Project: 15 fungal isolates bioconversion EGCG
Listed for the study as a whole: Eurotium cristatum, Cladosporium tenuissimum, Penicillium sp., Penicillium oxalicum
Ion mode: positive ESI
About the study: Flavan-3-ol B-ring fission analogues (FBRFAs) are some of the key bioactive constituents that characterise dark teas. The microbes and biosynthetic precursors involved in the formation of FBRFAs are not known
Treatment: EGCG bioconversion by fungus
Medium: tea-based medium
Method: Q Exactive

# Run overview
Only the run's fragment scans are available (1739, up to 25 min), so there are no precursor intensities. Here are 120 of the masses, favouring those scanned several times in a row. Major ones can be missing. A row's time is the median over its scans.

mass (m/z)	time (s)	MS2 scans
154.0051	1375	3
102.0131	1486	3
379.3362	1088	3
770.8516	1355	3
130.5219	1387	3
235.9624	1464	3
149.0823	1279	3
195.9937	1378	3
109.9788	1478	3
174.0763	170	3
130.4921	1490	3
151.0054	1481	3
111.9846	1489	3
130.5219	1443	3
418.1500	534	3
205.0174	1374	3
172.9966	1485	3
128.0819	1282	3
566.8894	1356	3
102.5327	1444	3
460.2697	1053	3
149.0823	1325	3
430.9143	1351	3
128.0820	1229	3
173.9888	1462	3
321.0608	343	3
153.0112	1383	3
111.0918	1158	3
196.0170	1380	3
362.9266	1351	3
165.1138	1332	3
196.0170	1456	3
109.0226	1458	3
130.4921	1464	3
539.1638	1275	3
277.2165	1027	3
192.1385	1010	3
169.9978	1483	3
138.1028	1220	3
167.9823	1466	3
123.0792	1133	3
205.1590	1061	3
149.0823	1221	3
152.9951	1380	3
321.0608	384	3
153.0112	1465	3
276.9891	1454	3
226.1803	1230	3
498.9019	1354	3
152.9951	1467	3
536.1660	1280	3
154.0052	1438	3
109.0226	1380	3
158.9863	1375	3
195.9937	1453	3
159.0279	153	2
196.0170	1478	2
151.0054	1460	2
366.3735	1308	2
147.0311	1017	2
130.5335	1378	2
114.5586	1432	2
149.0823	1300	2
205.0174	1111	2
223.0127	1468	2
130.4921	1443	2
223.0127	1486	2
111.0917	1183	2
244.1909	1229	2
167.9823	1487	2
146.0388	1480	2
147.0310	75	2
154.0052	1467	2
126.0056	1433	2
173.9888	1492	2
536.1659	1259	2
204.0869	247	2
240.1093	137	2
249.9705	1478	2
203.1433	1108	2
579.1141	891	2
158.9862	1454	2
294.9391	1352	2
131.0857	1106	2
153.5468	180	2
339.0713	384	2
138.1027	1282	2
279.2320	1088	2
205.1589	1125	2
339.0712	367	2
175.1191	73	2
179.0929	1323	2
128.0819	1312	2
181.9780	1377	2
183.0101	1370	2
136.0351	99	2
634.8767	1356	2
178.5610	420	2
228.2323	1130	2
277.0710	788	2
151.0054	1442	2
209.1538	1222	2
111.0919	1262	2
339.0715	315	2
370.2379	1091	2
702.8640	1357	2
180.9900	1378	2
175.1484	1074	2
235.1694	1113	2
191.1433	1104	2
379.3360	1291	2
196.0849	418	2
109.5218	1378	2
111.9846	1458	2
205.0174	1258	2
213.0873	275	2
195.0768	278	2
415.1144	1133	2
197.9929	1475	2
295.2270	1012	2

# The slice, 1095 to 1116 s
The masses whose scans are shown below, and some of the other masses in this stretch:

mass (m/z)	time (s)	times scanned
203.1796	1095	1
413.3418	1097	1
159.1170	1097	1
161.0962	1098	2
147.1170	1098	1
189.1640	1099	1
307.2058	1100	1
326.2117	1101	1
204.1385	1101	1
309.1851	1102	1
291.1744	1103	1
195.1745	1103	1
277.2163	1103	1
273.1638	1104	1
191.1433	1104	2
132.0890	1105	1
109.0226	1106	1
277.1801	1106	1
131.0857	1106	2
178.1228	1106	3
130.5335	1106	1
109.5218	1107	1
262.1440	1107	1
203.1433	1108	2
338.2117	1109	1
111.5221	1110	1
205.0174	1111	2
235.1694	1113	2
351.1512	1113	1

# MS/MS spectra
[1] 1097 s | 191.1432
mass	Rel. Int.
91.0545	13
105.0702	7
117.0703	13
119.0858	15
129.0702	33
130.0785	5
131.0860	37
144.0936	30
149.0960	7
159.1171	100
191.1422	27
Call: Ion formula C13H19O+; adduct and structure open. (p = 1.00).
Annotated peaks:
  191.1422 C13H19O+ precursor
  159.1171 C12H15+ (loss of CH4O)
  149.0960 C10H13O+ (loss of C3H6)
  144.0936 C11H12+•
  131.0860 C10H11+ (loss of C3H8O)
  129.0702 C10H9+
  119.0858 C9H11+ (loss of C4H8O)
  117.0703 C9H9+ (loss of C4H10O)
  105.0702 C8H9+ (loss of C5H10O)
  91.0545 C7H7+ (loss of C6H12O)

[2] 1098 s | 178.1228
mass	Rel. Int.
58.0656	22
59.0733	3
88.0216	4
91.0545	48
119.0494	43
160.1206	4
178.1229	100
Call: Ion formula C11H16NO+; adduct and structure open. (p = 1.00).
Possible structures for C11H16NO [M]+ (probability):
  (3-formylphenyl)methyl-trimethylazanium, C[N+](C)(C)Cc1cccc(C=O)c1 (18%)
  (2-formylphenyl)methyl-trimethylazanium, C[N+](C)(C)Cc1ccccc1C=O (18%)
  trimethyl(phenacyl)azanium, C[N+](C)(C)CC(=O)c1ccccc1 (16%)
  (4-formylphenyl)methyl-trimethylazanium, C[N+](C)(C)Cc1ccc(C=O)cc1 (4%)
  something else (44%)
Annotated peaks:
  178.1229 C11H16NO+ precursor
  119.0494 C8H7O+ (loss of C3H9N)
  91.0545 C7H7+ (loss of C4H9NO)
  58.0656 C3H8N+ (loss of C8H8O)

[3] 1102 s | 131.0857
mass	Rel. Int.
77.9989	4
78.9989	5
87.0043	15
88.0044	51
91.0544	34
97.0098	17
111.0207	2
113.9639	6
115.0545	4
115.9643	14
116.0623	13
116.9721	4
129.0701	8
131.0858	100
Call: Tentative composition C10H11+.

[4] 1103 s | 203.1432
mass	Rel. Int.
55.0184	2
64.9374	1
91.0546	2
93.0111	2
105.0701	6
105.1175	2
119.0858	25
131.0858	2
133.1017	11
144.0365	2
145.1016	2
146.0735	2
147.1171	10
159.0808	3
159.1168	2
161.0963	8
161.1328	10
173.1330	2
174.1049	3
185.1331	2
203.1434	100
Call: Ion formula C14H19O+; adduct and structure open. (p = 1.00).
Annotated peaks:
  203.1434 C14H19O+ precursor
  185.1331 C14H17+ (loss of H2O)
  174.1049 C12H14O+•
  173.1330 C13H17+ (loss of CH2O)
  161.1328 C12H17+ (loss of C2H2O)
  161.0963 C11H13O+ (loss of C3H6)
  159.1168 C12H15+ (loss of C2H4O)
  159.0808 C11H11O+ (loss of C3H8)
  147.1171 C11H15+ (loss of C3H4O)
  145.1016 C11H13+ (loss of C3H6O)
  133.1017 C10H13+ (loss of C4H6O)
  131.0858 C10H11+ (loss of C4H8O)
  119.0858 C9H11+ (loss of C5H8O)
  105.0701 C8H9+ (loss of C6H10O)
  91.0546 C7H7+ (loss of C7H12O)
  55.0184 C3H3O+ (loss of C11H16)

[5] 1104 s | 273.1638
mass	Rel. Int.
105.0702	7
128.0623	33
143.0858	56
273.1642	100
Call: Tentative composition C21H21+. This ion alone may not settle the call. (p = 0.78).
Annotated peaks:
  273.1642 C21H21+ precursor
  143.0858 C11H11+ (loss of C10H10)
  128.0623 C10H8+•
  105.0702 C8H9+ (loss of C13H12)

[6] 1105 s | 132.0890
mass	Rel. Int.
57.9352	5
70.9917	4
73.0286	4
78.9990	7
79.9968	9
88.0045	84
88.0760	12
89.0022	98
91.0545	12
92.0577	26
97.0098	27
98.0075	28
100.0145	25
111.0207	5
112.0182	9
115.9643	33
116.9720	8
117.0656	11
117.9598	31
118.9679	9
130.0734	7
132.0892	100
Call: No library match. Formula: undetermined. Small ions: 117.0656 C4H9N2O2+, 88.0760 C4H10NO+.

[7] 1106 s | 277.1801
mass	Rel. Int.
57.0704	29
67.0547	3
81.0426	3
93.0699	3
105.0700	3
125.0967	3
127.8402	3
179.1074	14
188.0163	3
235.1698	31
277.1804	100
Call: Ion formula C17H25O3+; adduct and structure open. (p = 0.99).
Annotated peaks:
  277.1804 C17H25O3+ precursor
  235.1698 C15H23O2+ (loss of C2H2O)
  179.1074 C11H15O2+ (loss of C6H10O)
  125.0967 C8H13O+ (loss of C9H12O2)
  105.0700 C8H9+ (loss of C9H16O3)
  93.0699 C7H9+ (loss of C10H16O3)
  67.0547 C5H7+
  57.0704 C4H9+

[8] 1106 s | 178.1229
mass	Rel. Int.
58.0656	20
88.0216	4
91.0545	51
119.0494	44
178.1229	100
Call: Ion formula C11H16NO+; adduct and structure open. (p = 1.00).
Possible structures for C11H16NO [M]+ (probability):
  (3-formylphenyl)methyl-trimethylazanium, C[N+](C)(C)Cc1cccc(C=O)c1 (18%)
  (2-formylphenyl)methyl-trimethylazanium, C[N+](C)(C)Cc1ccccc1C=O (18%)
  trimethyl(phenacyl)azanium, C[N+](C)(C)CC(=O)c1ccccc1 (16%)
  (4-formylphenyl)methyl-trimethylazanium, C[N+](C)(C)Cc1ccc(C=O)cc1 (4%)
  something else (44%)
Annotated peaks:
  178.1229 C11H16NO+ precursor
  119.0494 C8H7O+ (loss of C3H9N)
  91.0545 C7H7+ (loss of C4H9NO)
  58.0656 C3H8N+ (loss of C8H8O)

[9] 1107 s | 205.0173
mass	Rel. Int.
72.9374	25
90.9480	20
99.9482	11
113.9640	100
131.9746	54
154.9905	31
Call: Likely inorganic or metal-containing ion. (p = 0.80)

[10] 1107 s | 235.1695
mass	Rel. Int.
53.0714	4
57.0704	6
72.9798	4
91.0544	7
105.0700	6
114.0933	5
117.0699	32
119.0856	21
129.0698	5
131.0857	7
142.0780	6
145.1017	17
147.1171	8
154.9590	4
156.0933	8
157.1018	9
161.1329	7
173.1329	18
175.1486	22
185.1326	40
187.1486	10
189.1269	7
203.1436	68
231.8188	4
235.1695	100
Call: Ion formula C15H23O2+; adduct and structure open. (p = 1.00).
Annotated peaks:
  235.1695 C15H23O2+ precursor
  203.1436 C14H19O+ (loss of CH4O)
  189.1269 C13H17O+ (loss of C2H6O)
  187.1486 C14H19+ (loss of CH4O2)
  185.1326 C14H17+
  175.1486 C13H19+ (loss of C2H4O2)
  173.1329 C13H17+ (loss of C2H6O2)
  161.1329 C12H17+ (loss of C3H6O2)
  157.1018 C12H13+
  156.0933 C12H12+•
  147.1171 C11H15+ (loss of C4H8O2)
  145.1017 C11H13+ (loss of C4H10O2)
  131.0857 C10H11+ (loss of C5H12O2)
  129.0698 C10H9+
  119.0856 C9H11+ (loss of C6H12O2)
  117.0699 C9H9+ (loss of C6H14O2)
  105.0700 C8H9+ (loss of C7H14O2)
  91.0544 C7H7+ (loss of C8H16O2)
  57.0704 C4H9+ (loss of C11H14O2)

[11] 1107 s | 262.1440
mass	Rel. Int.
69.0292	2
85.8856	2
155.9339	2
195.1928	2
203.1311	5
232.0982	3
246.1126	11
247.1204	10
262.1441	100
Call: C15H20NO3+; most likely C15H19NO3 as [M+H]+. No structure assigned. (p = 0.92).
Annotated peaks:
  262.1441 C15H20NO3+ precursor
  247.1204 C14H17NO3+•
  246.1126 C14H16NO3+ (loss of CH4)
  232.0982 C13H14NO3+ (loss of C2H6)
  203.1311 C13H17NO+•

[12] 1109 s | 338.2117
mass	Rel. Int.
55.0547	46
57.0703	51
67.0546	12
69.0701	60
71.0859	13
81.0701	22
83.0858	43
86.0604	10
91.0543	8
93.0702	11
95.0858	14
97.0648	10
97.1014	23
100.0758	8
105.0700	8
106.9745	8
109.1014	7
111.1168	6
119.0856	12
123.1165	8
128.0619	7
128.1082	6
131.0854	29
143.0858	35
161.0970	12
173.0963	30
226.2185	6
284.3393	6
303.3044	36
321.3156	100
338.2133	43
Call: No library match. Formula: undetermined. Small ions: 143.0858 C11H11+, 131.0854 C10H11+, 119.0856 C9H11+, 111.1168 C8H15+, 109.1014 C8H13+, 105.0700 C8H9+, 100.0758 C5H10NO+, 97.1014 C7H13+, 97.0648 C6H9O+, 95.0858 C7H11+, 93.0702 C7H9+, 91.0543 C7H7+, 86.0604 C4H8NO+, 83.0858 C6H11+, 81.0701 C6H9+, 71.0859 C5H11+, 69.0701 C5H9+, 67.0546 C5H7+, 57.0703 C4H9+, 55.0547 C4H7+.

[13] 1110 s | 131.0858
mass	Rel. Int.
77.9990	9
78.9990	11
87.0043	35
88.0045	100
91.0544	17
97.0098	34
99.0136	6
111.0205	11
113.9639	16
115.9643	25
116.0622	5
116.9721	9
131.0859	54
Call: Tentative composition C10H11+. Much of the strong signal is not assigned to this ion.

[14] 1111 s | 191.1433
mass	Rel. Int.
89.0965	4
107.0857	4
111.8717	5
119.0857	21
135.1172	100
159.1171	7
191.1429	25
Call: Ion formula C13H19O+; adduct and structure open. (p = 1.00).
Annotated peaks:
  191.1429 C13H19O+ precursor
  159.1171 C12H15+ (loss of CH4O)
  135.1172 C10H15+ (loss of C3H4O)
  119.0857 C9H11+ (loss of C4H8O)
  107.0857 C8H11+ (loss of C5H8O)
  89.0965 C5H13O+ (loss of C8H6)

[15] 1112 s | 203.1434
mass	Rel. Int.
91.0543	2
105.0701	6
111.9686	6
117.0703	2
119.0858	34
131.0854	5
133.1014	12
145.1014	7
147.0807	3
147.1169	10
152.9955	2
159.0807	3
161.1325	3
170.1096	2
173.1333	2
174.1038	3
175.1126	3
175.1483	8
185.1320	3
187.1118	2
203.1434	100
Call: Ion formula C14H19O+; adduct and structure open. (p = 1.00).
Annotated peaks:
  203.1434 C14H19O+ precursor
  187.1118 C13H15O+ (loss of CH4)
  185.1320 C14H17+ (loss of H2O)
  175.1483 C13H19+ (loss of CO)
  175.1126 C12H15O+ (loss of C2H4)
  174.1038 C12H14O+•
  173.1333 C13H17+ (loss of CH2O)
  161.1325 C12H17+ (loss of C2H2O)
  159.0807 C11H11O+ (loss of C3H8)
  147.1169 C11H15+ (loss of C3H4O)
  147.0807 C10H11O+ (loss of C4H8)
  145.1014 C11H13+ (loss of C3H6O)
  133.1014 C10H13+ (loss of C4H6O)
  131.0854 C10H11+ (loss of C4H8O)
  119.0858 C9H11+ (loss of C5H8O)
  117.0703 C9H9+ (loss of C5H10O)
  105.0701 C8H9+ (loss of C6H10O)
  91.0543 C7H7+ (loss of C7H12O)

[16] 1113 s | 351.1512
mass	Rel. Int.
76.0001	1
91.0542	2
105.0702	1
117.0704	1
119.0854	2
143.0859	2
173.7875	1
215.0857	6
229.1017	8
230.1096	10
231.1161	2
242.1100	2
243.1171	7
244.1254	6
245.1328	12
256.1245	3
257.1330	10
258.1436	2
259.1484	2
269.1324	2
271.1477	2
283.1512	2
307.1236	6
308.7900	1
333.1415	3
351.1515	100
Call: Ion C22H24O2P+; neutral C22H23O2P, RDBE 12; structure open.

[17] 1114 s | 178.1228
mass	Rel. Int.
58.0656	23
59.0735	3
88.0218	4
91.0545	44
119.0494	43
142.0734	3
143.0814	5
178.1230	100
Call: Ion formula C11H16NO+; adduct and structure open. (p = 1.00).
Possible structures for C11H16NO [M]+ (probability):
  (3-formylphenyl)methyl-trimethylazanium, C[N+](C)(C)Cc1cccc(C=O)c1 (18%)
  (2-formylphenyl)methyl-trimethylazanium, C[N+](C)(C)Cc1ccccc1C=O (18%)
  trimethyl(phenacyl)azanium, C[N+](C)(C)CC(=O)c1ccccc1 (16%)
  (4-formylphenyl)methyl-trimethylazanium, C[N+](C)(C)Cc1ccc(C=O)cc1 (4%)
  something else (44%)
Annotated peaks:
  178.1230 C11H16NO+ precursor
  119.0494 C8H7O+ (loss of C3H9N)
  91.0545 C7H7+ (loss of C4H9NO)
  58.0656 C3H8N+ (loss of C8H8O)

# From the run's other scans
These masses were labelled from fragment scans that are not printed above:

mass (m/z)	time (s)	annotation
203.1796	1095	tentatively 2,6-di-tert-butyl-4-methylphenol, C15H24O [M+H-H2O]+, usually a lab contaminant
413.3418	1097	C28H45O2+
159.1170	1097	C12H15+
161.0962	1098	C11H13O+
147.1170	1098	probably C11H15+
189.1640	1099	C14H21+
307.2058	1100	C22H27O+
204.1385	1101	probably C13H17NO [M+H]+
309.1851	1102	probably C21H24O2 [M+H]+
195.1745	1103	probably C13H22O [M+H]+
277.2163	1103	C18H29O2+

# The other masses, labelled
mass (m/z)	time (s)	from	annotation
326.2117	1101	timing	probably [M+NH4]+ of the molecule that gives 309.1851 (C21H24O2)
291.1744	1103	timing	probably [M+H-H2O]+ of the molecule that gives 309.1851 (C21H24O2)
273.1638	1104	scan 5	tentatively C21H21+
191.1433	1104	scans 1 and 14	C13H19O+
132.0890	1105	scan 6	unknown
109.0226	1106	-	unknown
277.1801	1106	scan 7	C17H25O3+
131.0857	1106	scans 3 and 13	tentatively C10H11+
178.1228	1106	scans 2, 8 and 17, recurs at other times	C11H16NO+ (perhaps background, or a peak's tail)
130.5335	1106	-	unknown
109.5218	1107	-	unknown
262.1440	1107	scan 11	probably C15H19NO3 [M+H]+
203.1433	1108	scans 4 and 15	C14H19O+
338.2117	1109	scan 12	unknown
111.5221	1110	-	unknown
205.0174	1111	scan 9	probably an inorganic or metal-containing ion
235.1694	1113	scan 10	C15H23O2+
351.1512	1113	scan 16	C22H24O2P+

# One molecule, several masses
- At 1102 s, 3 masses probably come from one molecule, C21H24O2: 309.1851 [M+H]+, 326.2117 [M+NH4]+ and 291.1744 [M+H-H2O]+.